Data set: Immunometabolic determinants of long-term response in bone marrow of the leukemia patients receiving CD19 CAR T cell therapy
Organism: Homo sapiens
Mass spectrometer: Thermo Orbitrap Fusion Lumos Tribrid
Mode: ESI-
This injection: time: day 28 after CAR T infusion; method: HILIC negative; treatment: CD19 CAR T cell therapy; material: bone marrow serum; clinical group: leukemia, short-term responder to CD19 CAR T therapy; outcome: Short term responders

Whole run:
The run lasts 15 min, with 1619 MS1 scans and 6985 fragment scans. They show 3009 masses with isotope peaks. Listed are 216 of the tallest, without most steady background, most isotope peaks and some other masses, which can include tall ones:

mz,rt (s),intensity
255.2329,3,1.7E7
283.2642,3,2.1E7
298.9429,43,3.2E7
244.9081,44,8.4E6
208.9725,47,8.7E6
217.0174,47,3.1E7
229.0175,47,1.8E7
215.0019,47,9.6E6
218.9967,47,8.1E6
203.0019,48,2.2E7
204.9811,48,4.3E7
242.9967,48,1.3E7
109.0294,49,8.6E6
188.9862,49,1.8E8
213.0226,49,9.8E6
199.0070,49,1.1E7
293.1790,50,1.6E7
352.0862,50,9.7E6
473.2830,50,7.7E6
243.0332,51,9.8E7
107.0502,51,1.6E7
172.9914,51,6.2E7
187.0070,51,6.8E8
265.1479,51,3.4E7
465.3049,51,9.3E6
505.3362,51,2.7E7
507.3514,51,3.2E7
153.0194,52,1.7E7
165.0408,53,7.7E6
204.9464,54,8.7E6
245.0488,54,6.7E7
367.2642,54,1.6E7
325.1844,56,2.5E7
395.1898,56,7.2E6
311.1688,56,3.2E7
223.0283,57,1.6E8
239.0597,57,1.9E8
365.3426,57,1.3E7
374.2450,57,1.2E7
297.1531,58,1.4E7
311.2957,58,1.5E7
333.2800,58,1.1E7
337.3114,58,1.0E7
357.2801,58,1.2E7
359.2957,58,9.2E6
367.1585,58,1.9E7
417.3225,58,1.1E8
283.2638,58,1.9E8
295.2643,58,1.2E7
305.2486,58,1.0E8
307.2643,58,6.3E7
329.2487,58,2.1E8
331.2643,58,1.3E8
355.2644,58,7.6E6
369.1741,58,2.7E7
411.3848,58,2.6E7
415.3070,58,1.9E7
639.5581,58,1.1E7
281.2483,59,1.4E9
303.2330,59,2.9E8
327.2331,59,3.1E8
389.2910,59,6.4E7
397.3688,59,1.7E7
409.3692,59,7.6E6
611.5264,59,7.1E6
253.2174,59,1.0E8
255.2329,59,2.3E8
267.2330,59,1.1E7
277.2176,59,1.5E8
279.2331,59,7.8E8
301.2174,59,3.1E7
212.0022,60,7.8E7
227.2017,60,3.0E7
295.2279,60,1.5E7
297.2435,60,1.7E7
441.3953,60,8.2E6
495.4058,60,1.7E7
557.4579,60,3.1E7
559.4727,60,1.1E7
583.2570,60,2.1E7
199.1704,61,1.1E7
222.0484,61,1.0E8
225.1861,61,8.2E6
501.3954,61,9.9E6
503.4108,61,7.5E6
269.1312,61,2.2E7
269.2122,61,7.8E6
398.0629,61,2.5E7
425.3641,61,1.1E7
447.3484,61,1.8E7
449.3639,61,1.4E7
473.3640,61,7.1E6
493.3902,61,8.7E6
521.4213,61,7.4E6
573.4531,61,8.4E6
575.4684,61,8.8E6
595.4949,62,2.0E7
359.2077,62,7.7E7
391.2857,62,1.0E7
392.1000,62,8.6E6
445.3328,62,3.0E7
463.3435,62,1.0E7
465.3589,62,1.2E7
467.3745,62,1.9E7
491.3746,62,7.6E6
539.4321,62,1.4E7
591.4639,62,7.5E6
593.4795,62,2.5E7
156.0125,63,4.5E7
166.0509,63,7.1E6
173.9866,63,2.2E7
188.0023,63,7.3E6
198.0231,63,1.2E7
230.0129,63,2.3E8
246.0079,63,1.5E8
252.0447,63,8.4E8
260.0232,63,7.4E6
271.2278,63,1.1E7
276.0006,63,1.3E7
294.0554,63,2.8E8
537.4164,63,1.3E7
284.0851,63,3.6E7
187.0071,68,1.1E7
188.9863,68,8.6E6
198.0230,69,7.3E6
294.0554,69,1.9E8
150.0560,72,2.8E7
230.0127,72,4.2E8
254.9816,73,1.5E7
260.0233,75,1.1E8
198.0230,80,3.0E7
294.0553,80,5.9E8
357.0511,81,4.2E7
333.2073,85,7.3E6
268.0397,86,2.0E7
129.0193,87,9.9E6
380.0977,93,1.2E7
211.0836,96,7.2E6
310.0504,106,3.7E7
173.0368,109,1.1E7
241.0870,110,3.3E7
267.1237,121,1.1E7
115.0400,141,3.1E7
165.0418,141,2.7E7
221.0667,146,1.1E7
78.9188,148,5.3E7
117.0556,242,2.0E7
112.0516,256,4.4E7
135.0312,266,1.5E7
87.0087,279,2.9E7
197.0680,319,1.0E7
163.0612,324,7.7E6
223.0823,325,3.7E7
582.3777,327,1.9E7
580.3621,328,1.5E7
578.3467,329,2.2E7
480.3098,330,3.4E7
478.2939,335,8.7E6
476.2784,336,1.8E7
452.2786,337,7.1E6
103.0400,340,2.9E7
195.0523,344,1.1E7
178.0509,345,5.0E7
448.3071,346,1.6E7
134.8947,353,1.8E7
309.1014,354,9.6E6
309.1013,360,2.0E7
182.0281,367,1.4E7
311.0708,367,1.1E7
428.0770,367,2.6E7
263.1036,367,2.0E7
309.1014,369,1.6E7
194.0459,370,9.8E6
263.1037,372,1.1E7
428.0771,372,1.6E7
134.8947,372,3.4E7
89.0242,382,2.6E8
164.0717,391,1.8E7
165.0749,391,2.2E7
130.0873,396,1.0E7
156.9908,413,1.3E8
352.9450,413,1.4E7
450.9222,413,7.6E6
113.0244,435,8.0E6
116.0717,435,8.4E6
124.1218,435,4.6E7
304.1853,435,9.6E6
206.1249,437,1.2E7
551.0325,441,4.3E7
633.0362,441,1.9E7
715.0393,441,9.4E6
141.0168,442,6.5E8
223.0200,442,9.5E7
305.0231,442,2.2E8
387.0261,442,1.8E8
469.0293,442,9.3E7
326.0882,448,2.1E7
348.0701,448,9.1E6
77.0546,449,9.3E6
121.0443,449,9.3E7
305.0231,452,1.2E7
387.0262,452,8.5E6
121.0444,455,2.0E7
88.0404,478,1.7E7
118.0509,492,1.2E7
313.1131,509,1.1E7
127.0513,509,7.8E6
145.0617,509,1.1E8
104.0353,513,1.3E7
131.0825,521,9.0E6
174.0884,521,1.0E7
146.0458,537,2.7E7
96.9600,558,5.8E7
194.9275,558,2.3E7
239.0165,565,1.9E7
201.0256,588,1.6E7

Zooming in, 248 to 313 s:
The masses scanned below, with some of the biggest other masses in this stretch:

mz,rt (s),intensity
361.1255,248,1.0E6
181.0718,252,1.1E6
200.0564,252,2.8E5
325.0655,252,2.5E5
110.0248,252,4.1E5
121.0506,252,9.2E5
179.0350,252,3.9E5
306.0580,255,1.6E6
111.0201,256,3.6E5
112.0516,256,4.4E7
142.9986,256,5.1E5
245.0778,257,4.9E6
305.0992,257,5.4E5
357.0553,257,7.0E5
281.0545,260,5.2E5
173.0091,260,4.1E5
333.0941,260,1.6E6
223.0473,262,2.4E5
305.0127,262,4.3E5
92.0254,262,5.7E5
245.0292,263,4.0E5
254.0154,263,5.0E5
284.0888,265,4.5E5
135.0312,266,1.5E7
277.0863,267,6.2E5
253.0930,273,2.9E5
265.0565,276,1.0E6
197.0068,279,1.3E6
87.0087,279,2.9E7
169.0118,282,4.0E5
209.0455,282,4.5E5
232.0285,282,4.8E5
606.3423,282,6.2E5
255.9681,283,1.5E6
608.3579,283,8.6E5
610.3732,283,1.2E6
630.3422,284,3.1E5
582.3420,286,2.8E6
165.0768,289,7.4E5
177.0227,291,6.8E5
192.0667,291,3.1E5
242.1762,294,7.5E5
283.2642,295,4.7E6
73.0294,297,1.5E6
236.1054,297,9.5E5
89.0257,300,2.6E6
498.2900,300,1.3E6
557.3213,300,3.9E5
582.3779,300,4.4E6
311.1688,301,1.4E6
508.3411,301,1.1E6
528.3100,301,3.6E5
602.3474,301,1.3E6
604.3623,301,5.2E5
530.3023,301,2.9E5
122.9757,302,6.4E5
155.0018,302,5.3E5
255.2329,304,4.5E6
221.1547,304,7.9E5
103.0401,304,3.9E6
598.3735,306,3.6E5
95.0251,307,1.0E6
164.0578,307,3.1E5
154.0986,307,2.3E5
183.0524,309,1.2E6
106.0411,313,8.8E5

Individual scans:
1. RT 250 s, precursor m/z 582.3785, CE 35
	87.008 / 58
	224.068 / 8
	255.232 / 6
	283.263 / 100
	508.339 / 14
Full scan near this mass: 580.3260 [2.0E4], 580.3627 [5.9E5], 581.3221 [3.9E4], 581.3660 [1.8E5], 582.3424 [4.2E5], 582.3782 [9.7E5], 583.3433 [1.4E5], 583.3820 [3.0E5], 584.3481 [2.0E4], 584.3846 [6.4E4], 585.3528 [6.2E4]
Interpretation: Tentative: LPC 18:0 (C26H54NO7P, [M+CH3COO]-). The spectrum gives chain length, not branching or attachment site. Belongs to lysophosphatidylcholine.
Fragment ions:
  m/z 283.263 C18H35O2-
  m/z 224.068 C7H15NO5P-

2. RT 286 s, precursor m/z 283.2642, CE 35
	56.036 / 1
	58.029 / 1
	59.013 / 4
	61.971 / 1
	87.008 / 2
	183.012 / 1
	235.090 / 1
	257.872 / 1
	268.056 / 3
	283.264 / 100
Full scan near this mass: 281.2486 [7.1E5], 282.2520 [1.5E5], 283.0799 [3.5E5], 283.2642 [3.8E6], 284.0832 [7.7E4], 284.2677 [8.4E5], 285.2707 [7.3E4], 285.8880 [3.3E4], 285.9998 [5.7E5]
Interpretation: Ion formula C18H35O2-; adduct and structure open. May be an in-source fragment.

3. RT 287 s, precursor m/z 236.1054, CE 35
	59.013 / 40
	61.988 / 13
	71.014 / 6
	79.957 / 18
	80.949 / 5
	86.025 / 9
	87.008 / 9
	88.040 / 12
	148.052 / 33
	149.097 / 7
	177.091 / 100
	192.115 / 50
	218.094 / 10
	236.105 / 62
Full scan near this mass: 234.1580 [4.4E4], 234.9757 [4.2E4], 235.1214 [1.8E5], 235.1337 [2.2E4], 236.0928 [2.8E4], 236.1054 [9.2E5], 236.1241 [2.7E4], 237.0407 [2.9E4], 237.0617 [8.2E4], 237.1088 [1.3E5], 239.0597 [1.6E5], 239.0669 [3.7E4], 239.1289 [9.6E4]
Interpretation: Candidate ion formulas, none certain: C9H19NO4P- 0.22. Losses from the precursor: H2O to 218.094, CO2 to 192.115. By mass alone: 88.040 C3H6NO2-, 87.008 C3H3O3-, 86.025 C3H4NO2-, 71.014 C3H3O2-, 59.013 C2H3O2-.

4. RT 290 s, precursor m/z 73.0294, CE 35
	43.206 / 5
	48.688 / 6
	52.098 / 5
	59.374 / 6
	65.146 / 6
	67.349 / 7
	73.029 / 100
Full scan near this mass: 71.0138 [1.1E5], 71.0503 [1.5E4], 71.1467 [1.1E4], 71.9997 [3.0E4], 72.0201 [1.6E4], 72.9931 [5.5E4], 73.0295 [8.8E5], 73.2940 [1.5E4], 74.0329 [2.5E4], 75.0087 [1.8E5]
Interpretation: Best ion formula, uncertain: C3H5O2-. This scan alone may not settle the call.

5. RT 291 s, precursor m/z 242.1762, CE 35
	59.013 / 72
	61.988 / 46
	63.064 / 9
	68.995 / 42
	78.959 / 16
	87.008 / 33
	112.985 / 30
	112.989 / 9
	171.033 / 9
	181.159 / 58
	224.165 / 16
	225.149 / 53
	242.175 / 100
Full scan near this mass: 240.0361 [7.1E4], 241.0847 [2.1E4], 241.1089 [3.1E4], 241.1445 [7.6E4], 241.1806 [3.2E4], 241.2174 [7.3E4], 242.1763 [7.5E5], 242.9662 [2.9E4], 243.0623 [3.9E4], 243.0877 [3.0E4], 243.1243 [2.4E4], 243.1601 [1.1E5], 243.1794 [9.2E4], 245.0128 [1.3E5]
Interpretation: Ion formula C13H24NO3-; adduct and structure open. Confidence 0.97.
Fragment ions:
  m/z 242.175 C13H24NO3- (precursor)
  m/z 225.149 C13H21O3-
  m/z 224.165 C13H22NO2-
  m/z 181.159 C12H21O-
  m/z 87.008 C3H3O3-
  m/z 59.013 C2H3O2-

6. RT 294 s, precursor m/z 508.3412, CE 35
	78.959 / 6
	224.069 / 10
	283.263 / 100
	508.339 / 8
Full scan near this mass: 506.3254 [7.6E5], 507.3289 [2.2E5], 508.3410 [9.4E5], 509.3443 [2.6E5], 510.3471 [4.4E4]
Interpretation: Ion formula C25H51NO7P-; adduct and structure open. May be an in-source fragment. Confidence 1.00.
Fragment ions:
  m/z 508.339 C25H51NO7P- (precursor)
  m/z 283.263 C18H35O2-
  m/z 224.069 C7H15NO5P-
  m/z 78.959 O3P-

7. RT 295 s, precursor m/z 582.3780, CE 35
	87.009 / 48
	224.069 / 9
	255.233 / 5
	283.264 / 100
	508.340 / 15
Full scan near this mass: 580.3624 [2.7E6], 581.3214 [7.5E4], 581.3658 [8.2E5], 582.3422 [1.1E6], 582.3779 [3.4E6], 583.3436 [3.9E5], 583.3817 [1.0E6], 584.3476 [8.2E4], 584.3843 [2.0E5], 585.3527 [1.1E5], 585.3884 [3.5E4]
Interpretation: C28H57NO9P-; most likely C26H54NO7P as [M+CH3COO]-. No structure assigned. Confidence 0.91.
Fragment ions:
  m/z 283.264 C18H35O2-
  m/z 224.069 C7H15NO5P-
  m/z 87.009 C3H3O3-

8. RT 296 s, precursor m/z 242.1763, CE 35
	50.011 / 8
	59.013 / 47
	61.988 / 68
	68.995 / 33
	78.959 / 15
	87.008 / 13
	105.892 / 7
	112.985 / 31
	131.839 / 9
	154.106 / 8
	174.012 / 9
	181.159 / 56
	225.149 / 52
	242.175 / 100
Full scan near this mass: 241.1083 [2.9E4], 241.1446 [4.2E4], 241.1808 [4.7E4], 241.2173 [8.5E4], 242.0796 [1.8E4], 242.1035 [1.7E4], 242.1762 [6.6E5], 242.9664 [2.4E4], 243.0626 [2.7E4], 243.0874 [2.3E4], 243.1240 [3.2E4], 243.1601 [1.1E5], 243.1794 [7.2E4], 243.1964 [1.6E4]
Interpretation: Ion formula C13H24NO3-; adduct and structure open. Confidence 0.97.
Fragment ions:
  m/z 242.175 C13H24NO3- (precursor)
  m/z 225.149 C13H21O3-
  m/z 181.159 C12H21O-
  m/z 87.008 C3H3O3-
  m/z 59.013 C2H3O2-

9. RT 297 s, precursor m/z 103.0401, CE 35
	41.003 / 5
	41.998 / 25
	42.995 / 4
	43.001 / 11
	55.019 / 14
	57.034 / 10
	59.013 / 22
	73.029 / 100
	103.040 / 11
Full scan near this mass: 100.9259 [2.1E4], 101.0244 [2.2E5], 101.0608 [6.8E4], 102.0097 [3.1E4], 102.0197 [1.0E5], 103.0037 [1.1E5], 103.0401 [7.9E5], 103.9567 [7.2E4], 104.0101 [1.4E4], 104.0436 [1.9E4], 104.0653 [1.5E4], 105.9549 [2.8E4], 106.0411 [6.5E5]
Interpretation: Ion formula C4H7O3-; adduct and structure open. Confidence 1.00.
Fragment ions:
  m/z 103.040 C4H7O3- (precursor)
  m/z 73.029 C3H5O2-
  m/z 59.013 C2H3O2-
  m/z 57.034 C3H5O-
  m/z 55.019 C3H3O-
  m/z 41.003 C2HO-

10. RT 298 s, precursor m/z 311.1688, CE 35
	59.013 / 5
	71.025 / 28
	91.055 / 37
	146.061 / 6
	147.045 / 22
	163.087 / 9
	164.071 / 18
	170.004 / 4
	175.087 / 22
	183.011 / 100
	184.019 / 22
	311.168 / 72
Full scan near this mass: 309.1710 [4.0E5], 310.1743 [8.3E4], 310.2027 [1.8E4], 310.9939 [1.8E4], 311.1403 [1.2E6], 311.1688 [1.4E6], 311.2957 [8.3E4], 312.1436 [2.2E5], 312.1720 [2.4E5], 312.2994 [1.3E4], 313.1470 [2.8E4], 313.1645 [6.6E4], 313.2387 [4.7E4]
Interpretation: C17H27O3S-; most likely C17H28O3S as [M-H]-. No structure assigned. Confidence 0.99. Class: Benzene and substituted derivatives.
Fragment ions:
  m/z 311.168 C17H27O3S- (precursor)
  m/z 184.019 C8H8O3S-•
  m/z 183.011 C8H7O3S-
  m/z 147.045 C9H7O2-
  m/z 91.055 C7H7-
  m/z 59.013 C2H3O2-
Candidates for C17H28O3S [M-H]-, with the chance of each:
  4-undecan-6-ylbenzenesulfonic acid, CCCCCC(CCCCC)c1ccc(S(=O)(=O)O)cc1: 4%
  4-undecan-2-ylbenzenesulfonic acid, CCCCCCCCCC(C)c1ccc(S(=O)(=O)O)cc1: 4%
  4-undecan-3-ylbenzenesulfonic acid, CCCCCCCCC(CC)c1ccc(S(=O)(=O)O)cc1: 3%
  C11-LAS, CCCCCCC(CCCC)c1ccc(S(=O)(=O)O)cc1: 3%
  none of these: 86%

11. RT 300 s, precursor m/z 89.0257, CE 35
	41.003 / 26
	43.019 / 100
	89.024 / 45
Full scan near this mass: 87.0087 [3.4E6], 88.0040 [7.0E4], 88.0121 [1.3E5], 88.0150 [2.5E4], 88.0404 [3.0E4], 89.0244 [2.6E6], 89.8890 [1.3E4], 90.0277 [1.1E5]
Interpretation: Ion formula C3H5O3-; adduct and structure open. Confidence 0.92.
Fragment ions:
  m/z 89.024 C3H5O3- (precursor)
  m/z 43.019 C2H3O-
  m/z 41.003 C2HO-

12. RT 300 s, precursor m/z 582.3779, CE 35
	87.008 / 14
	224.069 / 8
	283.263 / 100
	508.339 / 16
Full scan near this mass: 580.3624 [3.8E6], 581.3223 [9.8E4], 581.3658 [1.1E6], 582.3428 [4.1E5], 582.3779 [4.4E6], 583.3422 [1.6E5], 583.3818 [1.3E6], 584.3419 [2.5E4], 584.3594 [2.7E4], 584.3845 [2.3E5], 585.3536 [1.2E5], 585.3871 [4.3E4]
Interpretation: C26H54NO7P, seen as [M+CH3COO]-: LPC 18:0. Branching and the place of the chain on the backbone are not determined. Belongs to lysophosphatidylcholine.
Fragment ions:
  m/z 283.263 C18H35O2-
  m/z 224.069 C7H15NO5P-

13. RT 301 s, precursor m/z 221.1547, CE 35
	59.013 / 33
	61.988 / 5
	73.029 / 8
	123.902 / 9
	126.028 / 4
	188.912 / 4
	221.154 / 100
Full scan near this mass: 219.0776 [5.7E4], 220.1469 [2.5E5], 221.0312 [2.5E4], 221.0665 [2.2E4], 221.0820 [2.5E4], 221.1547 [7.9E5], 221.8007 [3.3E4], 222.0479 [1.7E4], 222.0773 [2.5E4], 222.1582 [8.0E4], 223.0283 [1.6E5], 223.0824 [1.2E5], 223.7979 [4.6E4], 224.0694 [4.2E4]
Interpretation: Ion formula C14H21O2-; adduct and structure open. Confidence 1.00.
Fragment ions:
  m/z 221.154 C14H21O2- (precursor)
  m/z 73.029 C3H5O2-
  m/z 59.013 C2H3O2-

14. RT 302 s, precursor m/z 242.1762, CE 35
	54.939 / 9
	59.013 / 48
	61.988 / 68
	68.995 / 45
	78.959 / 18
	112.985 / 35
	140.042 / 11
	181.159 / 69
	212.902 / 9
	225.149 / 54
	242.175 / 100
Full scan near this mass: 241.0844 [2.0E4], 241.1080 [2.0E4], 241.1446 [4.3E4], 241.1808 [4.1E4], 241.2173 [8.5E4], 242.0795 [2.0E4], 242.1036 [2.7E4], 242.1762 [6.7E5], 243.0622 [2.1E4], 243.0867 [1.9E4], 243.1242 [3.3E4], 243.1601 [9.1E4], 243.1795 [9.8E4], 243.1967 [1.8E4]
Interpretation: Ion formula C13H24NO3-; adduct and structure open. Confidence 0.97.
Fragment ions:
  m/z 242.175 C13H24NO3- (precursor)
  m/z 225.149 C13H21O3-
  m/z 181.159 C12H21O-
  m/z 59.013 C2H3O2-

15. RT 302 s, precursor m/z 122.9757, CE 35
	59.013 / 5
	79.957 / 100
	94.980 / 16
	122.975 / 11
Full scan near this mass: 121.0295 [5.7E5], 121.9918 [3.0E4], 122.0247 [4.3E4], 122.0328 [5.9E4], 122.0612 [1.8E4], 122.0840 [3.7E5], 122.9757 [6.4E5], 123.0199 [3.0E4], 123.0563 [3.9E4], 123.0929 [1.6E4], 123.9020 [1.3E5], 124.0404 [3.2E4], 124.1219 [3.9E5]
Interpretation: Ion formula C2H3O4S-; adduct and structure open. Confidence 1.00.
Fragment ions:
  m/z 122.975 C2H3O4S- (precursor)
  m/z 94.980 CH3O3S-
  m/z 59.013 C2H3O2-

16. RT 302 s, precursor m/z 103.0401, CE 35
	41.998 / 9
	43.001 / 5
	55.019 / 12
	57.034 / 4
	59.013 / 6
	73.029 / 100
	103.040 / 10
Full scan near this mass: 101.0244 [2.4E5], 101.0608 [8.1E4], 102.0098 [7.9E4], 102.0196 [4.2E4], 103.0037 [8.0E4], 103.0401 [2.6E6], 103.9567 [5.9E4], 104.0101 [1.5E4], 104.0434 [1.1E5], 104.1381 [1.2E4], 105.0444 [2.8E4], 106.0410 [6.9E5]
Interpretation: Ion formula C4H7O3-; adduct and structure open. Confidence 1.00.
Fragment ions:
  m/z 103.040 C4H7O3- (precursor)
  m/z 73.029 C3H5O2-
  m/z 59.013 C2H3O2-
  m/z 57.034 C3H5O-
  m/z 55.019 C3H3O-

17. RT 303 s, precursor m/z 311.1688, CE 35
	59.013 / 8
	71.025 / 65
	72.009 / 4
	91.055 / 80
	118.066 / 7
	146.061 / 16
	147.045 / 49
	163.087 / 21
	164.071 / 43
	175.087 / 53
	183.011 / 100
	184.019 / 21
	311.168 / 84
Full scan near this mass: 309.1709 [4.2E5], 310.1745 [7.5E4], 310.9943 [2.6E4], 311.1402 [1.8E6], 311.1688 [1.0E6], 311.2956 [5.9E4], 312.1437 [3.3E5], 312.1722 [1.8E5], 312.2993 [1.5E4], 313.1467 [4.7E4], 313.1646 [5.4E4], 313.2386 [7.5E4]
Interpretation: C17H27O3S-; most likely C17H28O3S as [M-H]-. No structure assigned. Confidence 0.97.
Fragment ions:
  m/z 311.168 C17H27O3S- (precursor)
  m/z 184.019 C8H8O3S-•
  m/z 183.011 C8H7O3S-
  m/z 147.045 C9H7O2-
  m/z 91.055 C7H7-
  m/z 59.013 C2H3O2-
Candidates for C17H28O3S [M-H]-, with the chance of each:
  4-undecan-6-ylbenzenesulfonic acid, CCCCCC(CCCCC)c1ccc(S(=O)(=O)O)cc1: 4%
  4-undecan-2-ylbenzenesulfonic acid, CCCCCCCCCC(C)c1ccc(S(=O)(=O)O)cc1: 4%
  4-undecan-3-ylbenzenesulfonic acid, CCCCCCCCC(CC)c1ccc(S(=O)(=O)O)cc1: 3%
  C11-LAS, CCCCCCC(CCCC)c1ccc(S(=O)(=O)O)cc1: 3%
  none of these: 86%

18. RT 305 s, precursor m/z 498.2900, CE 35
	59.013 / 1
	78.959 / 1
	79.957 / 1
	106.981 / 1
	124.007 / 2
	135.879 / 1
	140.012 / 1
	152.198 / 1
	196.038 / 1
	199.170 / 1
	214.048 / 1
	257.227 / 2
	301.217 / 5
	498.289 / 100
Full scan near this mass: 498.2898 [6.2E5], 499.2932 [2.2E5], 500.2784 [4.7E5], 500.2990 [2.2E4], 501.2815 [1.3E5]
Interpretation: Best ion formula, uncertain: C26H44NO6S-. Confidence 0.53.
Fragment ions:
  m/z 498.289 C26H44NO6S- (precursor)
  m/z 301.217 C20H29O2-
  m/z 257.227 C19H29-
  m/z 214.048 C9H10O6-•
  m/z 199.170 C12H23O2-
  m/z 140.012 C6H4O4-•
  m/z 124.007 C2H6NO3S-
  m/z 106.981 C2H3O3S-
  m/z 59.013 C2H3O2-
Candidates for C26H45NO6S [M-H]-, with the chance of each:
  CC(CCC(=O)NCCS(=O)(=O)O)C1CCC2C3C(O)CC4CCCCC4(C)C3CC(O)C12C: 9%
  Taurodeoxycholic acid, CC(CCC(=O)NCCS(=O)(=O)O)C1CCC2C3CCC4CC(O)CCC4(C)C3CC(O)C12C: 4%
  none of these: 87%

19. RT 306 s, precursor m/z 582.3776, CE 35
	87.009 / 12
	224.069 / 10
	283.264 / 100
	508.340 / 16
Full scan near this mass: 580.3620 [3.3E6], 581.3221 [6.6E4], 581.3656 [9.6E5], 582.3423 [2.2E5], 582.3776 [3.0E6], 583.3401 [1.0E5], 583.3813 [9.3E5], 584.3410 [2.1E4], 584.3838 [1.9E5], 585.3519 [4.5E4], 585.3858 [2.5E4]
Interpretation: Lipid LPC 18:0 (C26H54NO7P, [M+CH3COO]-), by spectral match.
Fragment ions:
  m/z 283.264 C18H35O2-
  m/z 224.069 C7H15NO5P-

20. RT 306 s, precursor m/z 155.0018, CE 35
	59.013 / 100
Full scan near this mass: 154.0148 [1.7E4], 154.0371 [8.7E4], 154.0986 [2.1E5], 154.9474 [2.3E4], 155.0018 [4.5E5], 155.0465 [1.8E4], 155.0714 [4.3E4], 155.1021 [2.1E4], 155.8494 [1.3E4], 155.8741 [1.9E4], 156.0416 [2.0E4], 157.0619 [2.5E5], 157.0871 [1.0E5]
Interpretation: Ion formula C3H7O5S-; adduct and structure open. This scan alone may not settle the call. Confidence 0.91.
Fragment ions:
  m/z 59.013 C2H3O2-

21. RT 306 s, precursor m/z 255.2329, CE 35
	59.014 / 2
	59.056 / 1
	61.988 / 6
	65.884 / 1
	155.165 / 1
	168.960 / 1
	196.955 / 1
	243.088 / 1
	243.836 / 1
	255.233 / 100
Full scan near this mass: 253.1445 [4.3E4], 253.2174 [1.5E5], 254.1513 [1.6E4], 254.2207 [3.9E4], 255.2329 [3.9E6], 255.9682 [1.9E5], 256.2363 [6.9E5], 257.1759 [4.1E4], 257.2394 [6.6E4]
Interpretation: Best ion formula, uncertain: C16H31O2-. May be an in-source fragment.

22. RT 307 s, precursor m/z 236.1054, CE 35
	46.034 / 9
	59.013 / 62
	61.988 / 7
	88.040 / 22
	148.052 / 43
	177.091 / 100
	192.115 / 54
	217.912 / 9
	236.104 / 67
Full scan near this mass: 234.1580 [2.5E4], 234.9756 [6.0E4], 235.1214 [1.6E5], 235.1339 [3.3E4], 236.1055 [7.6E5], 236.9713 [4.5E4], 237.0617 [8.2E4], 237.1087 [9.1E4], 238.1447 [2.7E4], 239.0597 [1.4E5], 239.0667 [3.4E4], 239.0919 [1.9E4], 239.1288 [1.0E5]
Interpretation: Candidate ion formulas, none certain: C9H19NO4P- 0.18. Losses from the precursor: CO2 to 192.115. By mass alone: 88.040 C3H6NO2-, 59.013 C2H3O2-.

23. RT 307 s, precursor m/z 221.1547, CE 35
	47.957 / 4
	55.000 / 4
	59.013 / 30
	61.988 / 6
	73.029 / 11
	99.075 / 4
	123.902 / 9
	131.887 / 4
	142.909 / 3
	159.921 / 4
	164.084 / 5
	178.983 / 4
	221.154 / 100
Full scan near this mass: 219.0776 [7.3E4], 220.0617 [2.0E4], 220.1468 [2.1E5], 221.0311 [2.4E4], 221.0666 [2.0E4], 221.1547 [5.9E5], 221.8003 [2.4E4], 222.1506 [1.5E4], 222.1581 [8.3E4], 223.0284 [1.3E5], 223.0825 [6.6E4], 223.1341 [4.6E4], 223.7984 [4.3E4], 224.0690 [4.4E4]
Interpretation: Ion formula C14H21O2-; adduct and structure open. This scan alone may not settle the call. Confidence 0.98.
Fragment ions:
  m/z 221.154 C14H21O2- (precursor)
  m/z 164.084 C10H12O2-•
  m/z 73.029 C3H5O2-
  m/z 59.013 C2H3O2-

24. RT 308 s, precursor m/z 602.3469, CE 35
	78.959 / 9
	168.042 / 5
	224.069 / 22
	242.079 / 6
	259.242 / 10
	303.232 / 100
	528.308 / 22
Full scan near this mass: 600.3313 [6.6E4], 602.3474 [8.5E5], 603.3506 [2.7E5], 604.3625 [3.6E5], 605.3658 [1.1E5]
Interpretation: Best ion formula, uncertain: C30H53NO9P-. Confidence 0.82. Class: Glycerophospholipids.
Fragment ions:
  m/z 528.308 C27H47NO7P-
  m/z 303.232 C20H31O2-
  m/z 259.242 C19H31-
  m/z 242.079 C7H17NO6P-
  m/z 224.069 C7H15NO5P-
  m/z 168.042 C4H11NO4P-
  m/z 78.959 O3P-

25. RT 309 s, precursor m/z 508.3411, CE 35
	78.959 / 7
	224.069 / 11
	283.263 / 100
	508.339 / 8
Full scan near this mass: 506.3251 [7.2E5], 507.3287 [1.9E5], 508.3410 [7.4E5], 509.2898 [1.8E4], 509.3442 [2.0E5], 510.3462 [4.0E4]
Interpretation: Comes out with scan 12, whose fragments include this mass, so it may be a piece formed before the scan. Going by this scan only: Ion formula C25H51NO7P-; adduct and structure open. Confidence 1.00. Class: Glycerophospholipids.
Fragment ions:
  m/z 508.339 C25H51NO7P- (precursor)
  m/z 283.263 C18H35O2-
  m/z 224.069 C7H15NO5P-
  m/z 78.959 O3P-

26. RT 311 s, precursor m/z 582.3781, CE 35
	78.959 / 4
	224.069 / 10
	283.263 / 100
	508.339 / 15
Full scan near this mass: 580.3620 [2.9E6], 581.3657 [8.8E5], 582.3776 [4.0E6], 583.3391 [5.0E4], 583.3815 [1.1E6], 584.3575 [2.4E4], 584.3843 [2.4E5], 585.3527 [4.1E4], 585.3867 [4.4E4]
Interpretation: C26H54NO7P, seen as [M+CH3COO]-: LPC 18:0. Branching and the place of the chain on the backbone are not determined. (lysophosphatidylcholine).
Fragment ions:
  m/z 283.263 C18H35O2-
  m/z 224.069 C7H15NO5P-
  m/z 78.959 O3P-

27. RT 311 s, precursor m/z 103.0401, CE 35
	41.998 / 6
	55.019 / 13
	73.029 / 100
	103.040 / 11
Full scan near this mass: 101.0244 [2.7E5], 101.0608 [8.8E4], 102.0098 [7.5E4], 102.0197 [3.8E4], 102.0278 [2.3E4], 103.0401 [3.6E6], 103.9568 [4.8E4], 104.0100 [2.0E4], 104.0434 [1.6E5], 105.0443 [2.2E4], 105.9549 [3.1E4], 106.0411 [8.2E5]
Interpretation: Ion formula C4H7O3-; adduct and structure open. Confidence 1.00.
Fragment ions:
  m/z 103.040 C4H7O3- (precursor)
  m/z 73.029 C3H5O2-
  m/z 55.019 C3H3O-

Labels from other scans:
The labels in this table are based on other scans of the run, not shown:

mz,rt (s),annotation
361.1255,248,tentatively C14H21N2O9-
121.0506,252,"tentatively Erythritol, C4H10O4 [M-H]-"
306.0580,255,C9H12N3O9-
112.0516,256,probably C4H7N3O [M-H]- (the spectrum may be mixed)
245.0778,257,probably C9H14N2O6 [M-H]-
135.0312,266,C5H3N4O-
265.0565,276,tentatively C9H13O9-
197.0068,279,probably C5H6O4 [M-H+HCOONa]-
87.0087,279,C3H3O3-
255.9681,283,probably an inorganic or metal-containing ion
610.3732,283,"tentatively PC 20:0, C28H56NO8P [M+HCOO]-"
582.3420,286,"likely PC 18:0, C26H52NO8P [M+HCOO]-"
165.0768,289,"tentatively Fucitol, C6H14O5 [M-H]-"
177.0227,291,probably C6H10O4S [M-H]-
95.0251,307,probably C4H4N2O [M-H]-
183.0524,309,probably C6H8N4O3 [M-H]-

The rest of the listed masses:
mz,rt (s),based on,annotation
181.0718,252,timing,probably [M+CH3COO]- of the molecule that gives 121.0506 (tentatively Erythritol)
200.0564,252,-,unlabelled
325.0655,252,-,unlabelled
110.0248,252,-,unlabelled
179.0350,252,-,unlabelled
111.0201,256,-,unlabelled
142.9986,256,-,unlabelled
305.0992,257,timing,probably [M+CH3COO]- of the molecule that gives 245.0778 (C9H14N2O6)
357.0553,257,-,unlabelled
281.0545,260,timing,probably [M+Cl]- of the molecule that gives 245.0778 (C9H14N2O6)
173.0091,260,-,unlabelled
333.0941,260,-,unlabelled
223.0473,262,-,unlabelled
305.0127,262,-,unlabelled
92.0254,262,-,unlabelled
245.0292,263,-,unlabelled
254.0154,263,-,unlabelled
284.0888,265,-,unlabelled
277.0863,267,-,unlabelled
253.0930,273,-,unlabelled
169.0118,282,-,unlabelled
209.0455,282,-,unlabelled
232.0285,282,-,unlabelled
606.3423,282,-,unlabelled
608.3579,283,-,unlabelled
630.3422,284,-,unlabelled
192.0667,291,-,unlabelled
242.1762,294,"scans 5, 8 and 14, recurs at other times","C13H24NO3- (perhaps background, or a peak's tail)"
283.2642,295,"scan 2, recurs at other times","probably C18H35O2- (perhaps background, or a peak's tail)"
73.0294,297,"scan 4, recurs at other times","tentatively C3H5O2- (perhaps background, or a peak's tail)"
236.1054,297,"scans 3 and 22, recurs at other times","unlabelled (perhaps background, or a peak's tail)"
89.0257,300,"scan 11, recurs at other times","C3H5O3- (perhaps background, or a peak's tail)"
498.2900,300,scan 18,tentatively C26H44NO6S-
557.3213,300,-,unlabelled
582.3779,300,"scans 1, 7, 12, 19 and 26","putatively LPC 18:0, C26H54NO7P [M+CH3COO]-"
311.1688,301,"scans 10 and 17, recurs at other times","probably C17H28O3S [M-H]- (perhaps background, or a peak's tail)"
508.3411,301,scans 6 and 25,C25H51NO7P-
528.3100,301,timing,probably an in-source fragment of the molecule that gives 602.3474 (tentatively C30H53NO9P-)
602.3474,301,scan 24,tentatively C30H53NO9P-
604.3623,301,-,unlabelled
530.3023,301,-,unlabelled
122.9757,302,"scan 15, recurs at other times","C2H3O4S- (perhaps background, or a peak's tail)"
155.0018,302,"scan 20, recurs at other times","probably C3H7O5S- (perhaps background, or a peak's tail)"
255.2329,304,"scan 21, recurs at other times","tentatively C16H31O2- (perhaps background, or a peak's tail)"
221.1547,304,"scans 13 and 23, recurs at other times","C14H21O2- (perhaps background, or a peak's tail)"
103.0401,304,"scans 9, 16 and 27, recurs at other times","C4H7O3- (perhaps background, or a peak's tail)"
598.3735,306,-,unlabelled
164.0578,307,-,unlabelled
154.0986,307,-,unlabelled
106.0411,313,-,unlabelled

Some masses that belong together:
- At 252 s, 2 masses probably come from one molecule, tentatively Erythritol (C4H10O4): 121.0506 [M-H]- and 181.0718 [M+CH3COO]-.
- At 257 s, 3 masses probably come from one molecule, C9H14N2O6: 245.0778 [M-H]-, 305.0992 [M+CH3COO]- and 281.0545 [M+Cl]-.